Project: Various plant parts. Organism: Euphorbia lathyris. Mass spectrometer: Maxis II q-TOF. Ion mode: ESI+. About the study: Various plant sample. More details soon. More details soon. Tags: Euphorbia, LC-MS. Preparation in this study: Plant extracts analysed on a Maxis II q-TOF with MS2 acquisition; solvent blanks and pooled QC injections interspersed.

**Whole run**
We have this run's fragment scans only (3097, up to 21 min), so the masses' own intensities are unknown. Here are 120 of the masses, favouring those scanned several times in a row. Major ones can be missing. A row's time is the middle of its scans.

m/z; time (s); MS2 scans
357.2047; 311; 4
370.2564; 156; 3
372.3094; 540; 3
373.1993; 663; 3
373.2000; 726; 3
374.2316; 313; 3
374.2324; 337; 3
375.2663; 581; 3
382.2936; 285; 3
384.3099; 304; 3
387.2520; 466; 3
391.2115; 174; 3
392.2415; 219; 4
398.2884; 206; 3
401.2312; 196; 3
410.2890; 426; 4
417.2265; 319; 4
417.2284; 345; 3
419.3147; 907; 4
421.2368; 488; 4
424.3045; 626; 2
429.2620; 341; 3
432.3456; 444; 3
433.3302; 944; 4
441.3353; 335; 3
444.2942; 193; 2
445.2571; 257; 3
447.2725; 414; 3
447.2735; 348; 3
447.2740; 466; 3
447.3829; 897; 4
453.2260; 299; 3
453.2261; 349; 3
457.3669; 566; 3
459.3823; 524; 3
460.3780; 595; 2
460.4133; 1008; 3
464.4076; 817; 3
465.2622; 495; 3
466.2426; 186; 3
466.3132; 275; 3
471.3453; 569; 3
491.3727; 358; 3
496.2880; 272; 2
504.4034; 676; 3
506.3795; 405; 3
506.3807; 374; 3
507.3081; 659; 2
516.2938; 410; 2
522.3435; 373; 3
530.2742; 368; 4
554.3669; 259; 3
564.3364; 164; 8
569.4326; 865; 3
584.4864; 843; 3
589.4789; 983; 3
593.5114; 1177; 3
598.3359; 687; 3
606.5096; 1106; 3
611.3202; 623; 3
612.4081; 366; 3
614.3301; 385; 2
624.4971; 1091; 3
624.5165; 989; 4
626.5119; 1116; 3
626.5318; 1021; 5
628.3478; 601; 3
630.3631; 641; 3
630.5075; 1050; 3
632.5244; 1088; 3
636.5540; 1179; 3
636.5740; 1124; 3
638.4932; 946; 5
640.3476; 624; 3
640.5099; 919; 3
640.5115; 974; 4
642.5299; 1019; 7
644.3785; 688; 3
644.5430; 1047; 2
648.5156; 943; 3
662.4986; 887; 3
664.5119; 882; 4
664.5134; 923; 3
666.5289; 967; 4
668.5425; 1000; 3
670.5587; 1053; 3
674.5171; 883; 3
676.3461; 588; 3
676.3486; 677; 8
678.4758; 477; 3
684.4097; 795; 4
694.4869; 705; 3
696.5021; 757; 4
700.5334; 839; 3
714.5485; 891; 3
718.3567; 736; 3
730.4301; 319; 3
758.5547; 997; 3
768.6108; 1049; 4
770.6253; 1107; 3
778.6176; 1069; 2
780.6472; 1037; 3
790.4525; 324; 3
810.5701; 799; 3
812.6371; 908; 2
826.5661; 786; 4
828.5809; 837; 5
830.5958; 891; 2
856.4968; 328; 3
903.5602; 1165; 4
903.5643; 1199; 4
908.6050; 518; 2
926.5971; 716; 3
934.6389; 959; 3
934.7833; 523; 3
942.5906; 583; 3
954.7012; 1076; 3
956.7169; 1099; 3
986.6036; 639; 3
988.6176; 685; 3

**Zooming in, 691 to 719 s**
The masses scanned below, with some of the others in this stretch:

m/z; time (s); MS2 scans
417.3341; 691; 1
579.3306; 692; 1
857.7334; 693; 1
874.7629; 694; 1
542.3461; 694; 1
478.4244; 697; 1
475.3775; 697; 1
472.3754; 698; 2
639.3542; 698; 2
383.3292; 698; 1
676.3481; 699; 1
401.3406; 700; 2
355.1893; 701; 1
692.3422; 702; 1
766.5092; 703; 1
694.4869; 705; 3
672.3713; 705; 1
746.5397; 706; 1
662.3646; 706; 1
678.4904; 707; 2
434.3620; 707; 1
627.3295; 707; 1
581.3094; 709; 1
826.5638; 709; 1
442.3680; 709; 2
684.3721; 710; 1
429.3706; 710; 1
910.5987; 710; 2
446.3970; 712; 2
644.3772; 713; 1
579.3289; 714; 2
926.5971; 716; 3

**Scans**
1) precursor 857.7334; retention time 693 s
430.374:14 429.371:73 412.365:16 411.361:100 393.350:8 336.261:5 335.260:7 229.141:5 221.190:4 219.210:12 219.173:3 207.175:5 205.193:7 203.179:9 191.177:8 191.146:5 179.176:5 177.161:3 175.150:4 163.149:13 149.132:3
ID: Ion formula probably C58H97O4+. This ion alone may not settle the call.
Annotated peaks:
- 429.371 = C29H49O2+
- 411.361 = C29H47O+
- 393.350 = C29H45+
- 229.141 = C12H21O4+
- 221.190 = C15H25O+
- 219.210 = C16H27+
- 205.193 = C15H25+
- 203.179 = C15H23+

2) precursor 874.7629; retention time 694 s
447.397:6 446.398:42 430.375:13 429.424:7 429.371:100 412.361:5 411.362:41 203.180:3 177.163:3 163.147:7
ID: Ion formula probably C58H100NO4+. This ion alone may not settle the call.
Annotated peaks:
- 447.397 = C33H51+
- 446.398 = C29H52NO2+
- 429.371 = C29H49O2+
- 411.362 = C29H47O+
- 163.147 = C12H19+

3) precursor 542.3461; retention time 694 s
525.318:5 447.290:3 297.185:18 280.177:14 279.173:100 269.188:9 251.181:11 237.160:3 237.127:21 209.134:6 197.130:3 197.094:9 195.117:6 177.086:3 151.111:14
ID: C32H48NO6+; most likely C32H44O6 as [M+NH4]+. No structure assigned. Class: Prenol lipids.
Annotated peaks:
- 525.318 = C32H45O6+ (NH3 lost)
- 297.185 = C20H25O2+
- 279.173 = C20H23O+
- 269.188 = C19H25O+
- 237.127 = C17H17O+
- 197.094 = C14H13O+
- 151.111 = C10H15O+

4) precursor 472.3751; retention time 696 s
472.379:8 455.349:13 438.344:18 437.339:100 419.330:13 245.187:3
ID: C30H50NO3+; most likely C30H46O3 as [M+NH4]+. No structure assigned.
Annotated peaks:
- 472.379 = precursor
- 455.349 = C30H47O3+ (NH3 lost)
- 437.339 = C30H45O2+ (H2O + NH3 lost)
- 419.330 = C30H43O+ (2 H2O + NH3 lost)

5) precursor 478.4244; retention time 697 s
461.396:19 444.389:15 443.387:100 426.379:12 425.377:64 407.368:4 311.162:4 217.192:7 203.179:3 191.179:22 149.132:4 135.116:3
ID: The ion is C30H56NO3+.
Annotated peaks:
- 461.396 = C30H53O3+ (NH3 lost)
- 443.387 = C30H51O2+ (H2O + NH3 lost)
- 425.377 = C30H49O+ (2 H2O + NH3 lost)
- 217.192 = C16H25+
- 191.179 = C14H23+

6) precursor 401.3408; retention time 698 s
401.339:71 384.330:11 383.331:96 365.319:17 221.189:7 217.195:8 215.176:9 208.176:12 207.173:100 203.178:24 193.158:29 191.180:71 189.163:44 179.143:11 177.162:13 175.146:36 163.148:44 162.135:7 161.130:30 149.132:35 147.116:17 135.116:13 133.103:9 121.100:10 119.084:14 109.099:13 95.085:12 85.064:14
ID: C27H45O2+; most likely C27H44O2 as [M+H]+. No structure assigned.
Possible structures for C27H44O2 [M+H]+ (probability):
- CC1(C)C(O)CCC2(C)C1CCC1(C)C2CCC2C1(C)CCC1(C)CCC3OC321 (10%)
- CC12CCC(=O)C1C1CCC3C4(C)CCC(O)C(C)(C)C4CCC3(C)C1(C)CC2 (9%)
- something else (81%)
Annotated peaks:
- 401.339 = precursor
- 383.331 = C27H43O+ (H2O lost)
- 365.319 = C27H41+ (2 H2O lost)
- 221.189 = C15H25O+
- 217.195 = C16H25+
- 207.173 = C14H23O+
- 203.178 = C15H23+
- 193.158 = C13H21O+
- 189.163 = C14H21+
- 179.143 = C12H19O+
- 177.162 = C13H21+
- 175.146 = C13H19+
- 163.148 = C12H19+
- 147.116 = C11H15+
- 135.116 = C10H15+
- 119.084 = C9H11+
- 95.085 = C7H11+
- 85.064 = C5H9O+

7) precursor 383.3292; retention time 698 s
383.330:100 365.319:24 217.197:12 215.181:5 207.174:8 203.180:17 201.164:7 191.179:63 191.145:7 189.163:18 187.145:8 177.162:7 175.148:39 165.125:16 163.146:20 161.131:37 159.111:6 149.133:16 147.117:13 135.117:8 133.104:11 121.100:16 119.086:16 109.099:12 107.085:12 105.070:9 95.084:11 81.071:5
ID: The ion is C27H43O+.
Annotated peaks:
- 383.330 = precursor
- 365.319 = C27H41+ (H2O lost)
- 207.174 = C14H23O+
- 203.180 = C15H23+
- 191.179 = C14H23+
- 189.163 = C14H21+
- 177.162 = C13H21+
- 175.148 = C13H19+
- 135.117 = C10H15+
- 119.086 = C9H11+
- 109.099 = C8H13+
- 107.085 = C8H11+
- 105.070 = C8H9+
- 95.084 = C7H11+

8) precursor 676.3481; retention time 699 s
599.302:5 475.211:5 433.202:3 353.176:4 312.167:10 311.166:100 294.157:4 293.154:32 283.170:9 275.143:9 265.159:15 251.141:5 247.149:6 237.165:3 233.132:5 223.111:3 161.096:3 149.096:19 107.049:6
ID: The ion is C39H50NO9+. Class: Prenol lipids.
Annotated peaks:
- 475.211 = C29H31O6+
- 311.166 = C23H21N+•
- 275.143 = C20H19O+
- 265.159 = C19H21O+
- 251.141 = C18H19O+
- 233.132 = C18H17+
- 149.096 = C10H13O+
- 107.049 = C7H7O+

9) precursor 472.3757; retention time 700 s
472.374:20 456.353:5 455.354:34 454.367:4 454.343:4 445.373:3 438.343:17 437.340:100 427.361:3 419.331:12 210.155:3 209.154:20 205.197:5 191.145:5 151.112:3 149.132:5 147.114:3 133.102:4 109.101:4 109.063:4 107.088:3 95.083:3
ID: C30H50NO3+; most likely C30H46O3 as [M+NH4]+. No structure assigned. A better scan would help confirm this.
Annotated peaks:
- 472.374 = precursor
- 454.367 = C30H48NO2+ (H2O lost)
- 437.340 = C30H45O2+ (H2O + NH3 lost)
- 419.331 = C30H43O+ (2 H2O + NH3 lost)

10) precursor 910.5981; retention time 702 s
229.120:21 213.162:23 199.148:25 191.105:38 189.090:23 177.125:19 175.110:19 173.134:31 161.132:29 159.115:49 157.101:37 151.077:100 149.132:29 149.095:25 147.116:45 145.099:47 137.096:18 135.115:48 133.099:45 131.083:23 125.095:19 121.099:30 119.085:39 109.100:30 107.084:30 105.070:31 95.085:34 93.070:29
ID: Low-mass fragments fit 157.101 C12H13+, 147.116 C11H15+, 137.096 C9H13O+, 119.085 C9H11+, 109.100 C8H13+, 107.084 C8H11+, 105.070 C8H9+, 95.085 C7H11+, 93.070 C7H9+. No formula scored well. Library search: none.

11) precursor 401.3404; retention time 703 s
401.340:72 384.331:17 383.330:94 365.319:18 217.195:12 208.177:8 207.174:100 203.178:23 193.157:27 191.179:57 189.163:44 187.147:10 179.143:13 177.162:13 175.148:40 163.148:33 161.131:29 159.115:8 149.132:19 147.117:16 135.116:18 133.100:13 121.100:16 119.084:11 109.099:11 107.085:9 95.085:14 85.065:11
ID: C27H45O2+; most likely C27H44O2 as [M+H]+. No structure assigned.
Possible structures for C27H44O2 [M+H]+ (probability):
- CC1(C)C(O)CCC2(C)C1CCC1(C)C2CCC2C1(C)CCC1(C)CCC3OC321 (10%)
- CC12CCC(=O)C1C1CCC3C4(C)CCC(O)C(C)(C)C4CCC3(C)C1(C)CC2 (9%)
- something else (81%)
Annotated peaks:
- 401.340 = precursor
- 383.330 = C27H43O+ (H2O lost)
- 365.319 = C27H41+ (2 H2O lost)
- 217.195 = C16H25+
- 207.174 = C14H23O+
- 203.178 = C15H23+
- 193.157 = C13H21O+
- 191.179 = C14H23+
- 189.163 = C14H21+
- 187.147 = C14H19+
- 179.143 = C12H19O+
- 177.162 = C13H21+
- 175.148 = C13H19+
- 163.148 = C12H19+
- 147.117 = C11H15+
- 135.116 = C10H15+
- 119.084 = C9H11+
- 107.085 = C8H11+
- 95.085 = C7H11+
- 85.065 = C5H9O+

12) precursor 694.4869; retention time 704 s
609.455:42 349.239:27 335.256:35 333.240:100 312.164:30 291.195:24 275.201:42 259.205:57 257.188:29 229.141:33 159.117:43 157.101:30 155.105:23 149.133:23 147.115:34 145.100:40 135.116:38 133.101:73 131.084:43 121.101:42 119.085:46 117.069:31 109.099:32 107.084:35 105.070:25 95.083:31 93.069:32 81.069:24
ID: Low-mass fragments fit 157.101 C12H13+, 145.100 C11H13+, 135.116 C10H15+, 119.085 C9H11+, 117.069 C9H9+, 105.070 C8H9+, 93.069 C7H9+, 81.069 C6H9+. No formula scored well. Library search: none.

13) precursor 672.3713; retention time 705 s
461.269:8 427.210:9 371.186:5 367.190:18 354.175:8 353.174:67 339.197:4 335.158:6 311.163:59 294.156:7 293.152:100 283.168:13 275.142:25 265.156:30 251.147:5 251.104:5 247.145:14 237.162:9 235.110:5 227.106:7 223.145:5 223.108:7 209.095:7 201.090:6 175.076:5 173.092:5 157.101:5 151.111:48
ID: C37H54NO10+; most likely C37H50O10 as [M+NH4]+. No structure assigned.
Annotated peaks:
- 427.210 = C25H31O6+
- 367.190 = C23H27O4+
- 353.174 = C22H25O4+
- 311.163 = C20H23O3+
- 293.152 = C20H21O2+
- 283.168 = C19H23O2+
- 275.142 = C20H19O+
- 265.156 = C19H21O+
- 251.147 = C11H23O6+
- 251.104 = C17H15O2+
- 237.162 = C18H21+
- 235.110 = C17H15O+
- 227.106 = C15H15O2+
- 209.095 = C15H13O+
- 201.090 = C13H13O2+
- 157.101 = C12H13+
- 151.111 = C10H15O+

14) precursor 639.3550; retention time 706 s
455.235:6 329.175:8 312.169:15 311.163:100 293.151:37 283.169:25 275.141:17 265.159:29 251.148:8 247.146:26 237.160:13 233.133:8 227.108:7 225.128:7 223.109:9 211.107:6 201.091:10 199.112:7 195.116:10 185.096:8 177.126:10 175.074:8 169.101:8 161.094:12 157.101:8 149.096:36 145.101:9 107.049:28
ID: Low-mass fragments fit 169.101 C13H13+, 149.096 C10H13O+, 145.101 C11H13+, 107.049 C7H7O+. No formula scored well. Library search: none.

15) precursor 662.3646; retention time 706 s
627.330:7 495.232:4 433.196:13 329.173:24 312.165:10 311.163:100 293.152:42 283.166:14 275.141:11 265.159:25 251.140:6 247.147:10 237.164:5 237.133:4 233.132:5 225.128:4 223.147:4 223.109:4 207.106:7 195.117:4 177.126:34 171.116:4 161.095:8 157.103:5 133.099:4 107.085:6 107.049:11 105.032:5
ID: Ion formula probably C37H53NNaO8+. This ion alone may not settle the call.
Annotated peaks:
- 329.173 = C20H25O4+
- 311.163 = C20H23O3+
- 293.152 = C20H21O2+
- 275.141 = C20H19O+
- 247.147 = C19H19+
- 237.133 = C10H21O6+
- 233.132 = C18H17+
- 225.128 = C16H17O+
- 177.126 = C12H17O+
- 161.095 = C11H13O+
- 107.085 = C8H11+
- 107.049 = C7H7O+
- 105.032 = C7H5O+

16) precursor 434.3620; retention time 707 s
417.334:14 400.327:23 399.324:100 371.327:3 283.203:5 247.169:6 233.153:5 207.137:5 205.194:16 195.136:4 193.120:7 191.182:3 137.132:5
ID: The ion is C27H48NO3+.
Annotated peaks:
- 417.334 = C27H45O3+ (NH3 lost)
- 399.324 = C27H43O2+ (H2O + NH3 lost)
- 247.169 = C16H23O2+
- 233.153 = C15H21O2+
- 207.137 = C13H19O2+
- 205.194 = C15H25+
- 193.120 = C12H17O2+
- 137.132 = C10H17+

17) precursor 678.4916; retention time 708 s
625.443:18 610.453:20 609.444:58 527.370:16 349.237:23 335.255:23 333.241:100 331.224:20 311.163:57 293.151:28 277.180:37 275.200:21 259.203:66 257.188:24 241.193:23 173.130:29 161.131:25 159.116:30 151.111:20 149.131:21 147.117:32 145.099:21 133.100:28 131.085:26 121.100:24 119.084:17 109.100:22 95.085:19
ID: Ion formula probably C39H68NO8+.
Annotated peaks:
- 625.443 = C39H61O6+ (2 H2O + NH3 lost)
- 335.255 = C21H35O3+
- 333.241 = C21H33O3+
- 331.224 = C21H31O3+
- 311.163 = C20H23O3+
- 293.151 = C20H21O2+
- 277.180 = C17H25O3+
- 275.200 = C18H27O2+
- 259.203 = C18H27O+
- 257.188 = C18H25O+
- 241.193 = C18H25+
- 159.116 = C12H15+
- 151.111 = C10H15O+
- 147.117 = C11H15+
- 145.099 = C11H13+
- 131.085 = C10H11+
- 119.084 = C9H11+
- 109.100 = C8H13+
- 95.085 = C7H11+

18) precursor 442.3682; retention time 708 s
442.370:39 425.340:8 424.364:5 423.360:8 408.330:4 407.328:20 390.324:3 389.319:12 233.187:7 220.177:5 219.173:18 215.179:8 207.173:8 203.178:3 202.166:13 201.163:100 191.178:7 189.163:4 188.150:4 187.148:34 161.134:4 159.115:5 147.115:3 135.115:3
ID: Low-mass fragments fit 159.115 C12H15+. Tentative formulas, best first: C29H48NO2+ 0.46; C26H52NO2S+ 0.09. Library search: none.

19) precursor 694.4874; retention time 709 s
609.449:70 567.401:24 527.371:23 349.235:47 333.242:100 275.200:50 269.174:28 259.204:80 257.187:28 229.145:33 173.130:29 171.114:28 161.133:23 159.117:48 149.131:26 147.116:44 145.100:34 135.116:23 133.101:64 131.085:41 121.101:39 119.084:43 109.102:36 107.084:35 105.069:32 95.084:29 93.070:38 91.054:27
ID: Tentative formulas, best first: C39H68NO9+ 0.55. Top candidate: [M+H]+ of C39H67NO9. Assuming C39H68NO9+: assigned product ions: 567.401 C36H55O5+, 349.235 C21H33O4+, 333.242 C21H33O3+, 275.200 C18H27O2+, 269.174 C15H25O4+, 259.204 C18H27O+, 257.187 C18H25O+, 159.117 C12H15+, 147.116 C11H15+, 145.100 C11H13+, 135.116 C10H15+, 131.085 C10H11+, 119.084 C9H11+, 105.069 C8H9+, 93.070 C7H9+, 91.054 C7H7+. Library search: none.

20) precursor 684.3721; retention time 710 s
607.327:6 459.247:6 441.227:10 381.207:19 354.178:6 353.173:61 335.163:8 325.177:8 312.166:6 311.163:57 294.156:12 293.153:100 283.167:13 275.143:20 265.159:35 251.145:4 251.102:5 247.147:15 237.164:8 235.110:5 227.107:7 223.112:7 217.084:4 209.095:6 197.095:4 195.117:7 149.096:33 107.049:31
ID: C38H54NO10+; most likely C38H50O10 as [M+NH4]+. No structure assigned. Class: Prenol lipids.
Annotated peaks:
- 441.227 = C26H33O6+
- 353.173 = C22H25O4+
- 335.163 = C22H23O3+
- 325.177 = C21H25O3+
- 311.163 = C20H23O3+
- 293.153 = C20H21O2+
- 283.167 = C19H23O2+
- 265.159 = C19H21O+
- 247.147 = C19H19+
- 235.110 = C17H15O+
- 227.107 = C15H15O2+
- 217.084 = C13H13O3+
- 209.095 = C15H13O+
- 197.095 = C14H13O+
- 149.096 = C10H13O+
- 107.049 = C7H7O+

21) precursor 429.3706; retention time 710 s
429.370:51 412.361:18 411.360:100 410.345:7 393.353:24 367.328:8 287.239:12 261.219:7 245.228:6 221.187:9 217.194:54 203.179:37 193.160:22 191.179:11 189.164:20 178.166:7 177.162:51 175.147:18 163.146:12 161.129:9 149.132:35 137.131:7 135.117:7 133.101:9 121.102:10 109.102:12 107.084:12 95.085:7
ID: C29H49O2+; most likely C29H48O2 as [M+H]+. No structure assigned.
Annotated peaks:
- 429.370 = precursor
- 411.360 = C29H47O+ (H2O lost)
- 261.219 = C18H29O+
- 221.187 = C15H25O+
- 217.194 = C16H25+
- 203.179 = C15H23+
- 191.179 = C14H23+
- 177.162 = C13H21+
- 175.147 = C13H19+
- 137.131 = C10H17+
- 135.117 = C10H15+
- 107.084 = C8H11+
- 95.085 = C7H11+

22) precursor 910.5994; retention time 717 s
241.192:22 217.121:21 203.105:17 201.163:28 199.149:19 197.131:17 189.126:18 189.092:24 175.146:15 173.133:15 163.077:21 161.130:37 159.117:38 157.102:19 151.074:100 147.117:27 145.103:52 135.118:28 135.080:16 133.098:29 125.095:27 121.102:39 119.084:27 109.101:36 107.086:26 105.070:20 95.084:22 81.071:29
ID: Low-mass fragments fit 159.117 C12H15+, 147.117 C11H15+, 135.080 C9H11O+, 109.101 C8H13+, 107.086 C8H11+, 95.084 C7H11+. No formula scored well. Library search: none.

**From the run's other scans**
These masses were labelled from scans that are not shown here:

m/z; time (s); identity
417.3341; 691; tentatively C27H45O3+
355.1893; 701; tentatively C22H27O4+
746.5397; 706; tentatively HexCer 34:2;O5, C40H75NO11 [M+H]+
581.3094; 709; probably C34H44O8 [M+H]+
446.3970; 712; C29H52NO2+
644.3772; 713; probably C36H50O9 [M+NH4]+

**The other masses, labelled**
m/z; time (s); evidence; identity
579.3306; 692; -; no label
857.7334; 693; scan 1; tentatively C58H97O4+
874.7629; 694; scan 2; tentatively C58H100NO4+
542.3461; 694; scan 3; probably C32H44O6 [M+NH4]+
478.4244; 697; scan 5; C30H56NO3+
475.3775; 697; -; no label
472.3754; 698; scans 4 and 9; probably C30H46O3 [M+NH4]+
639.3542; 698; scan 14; no label
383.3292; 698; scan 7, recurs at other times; C27H43O+ (perhaps background, or a peak's tail)
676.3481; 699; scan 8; C39H50NO9+
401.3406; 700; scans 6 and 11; probably C27H44O2 [M+H]+
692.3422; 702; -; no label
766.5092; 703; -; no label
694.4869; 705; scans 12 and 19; no label
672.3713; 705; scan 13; probably C37H50O10 [M+NH4]+
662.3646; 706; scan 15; tentatively C37H53NNaO8+
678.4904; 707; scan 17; tentatively C39H68NO8+
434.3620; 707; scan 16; C27H48NO3+
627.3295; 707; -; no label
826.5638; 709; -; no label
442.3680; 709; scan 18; no label
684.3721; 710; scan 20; probably C38H50O10 [M+NH4]+
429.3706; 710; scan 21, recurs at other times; probably C29H48O2 [M+H]+ (perhaps background, or a peak's tail)
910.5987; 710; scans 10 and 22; no label
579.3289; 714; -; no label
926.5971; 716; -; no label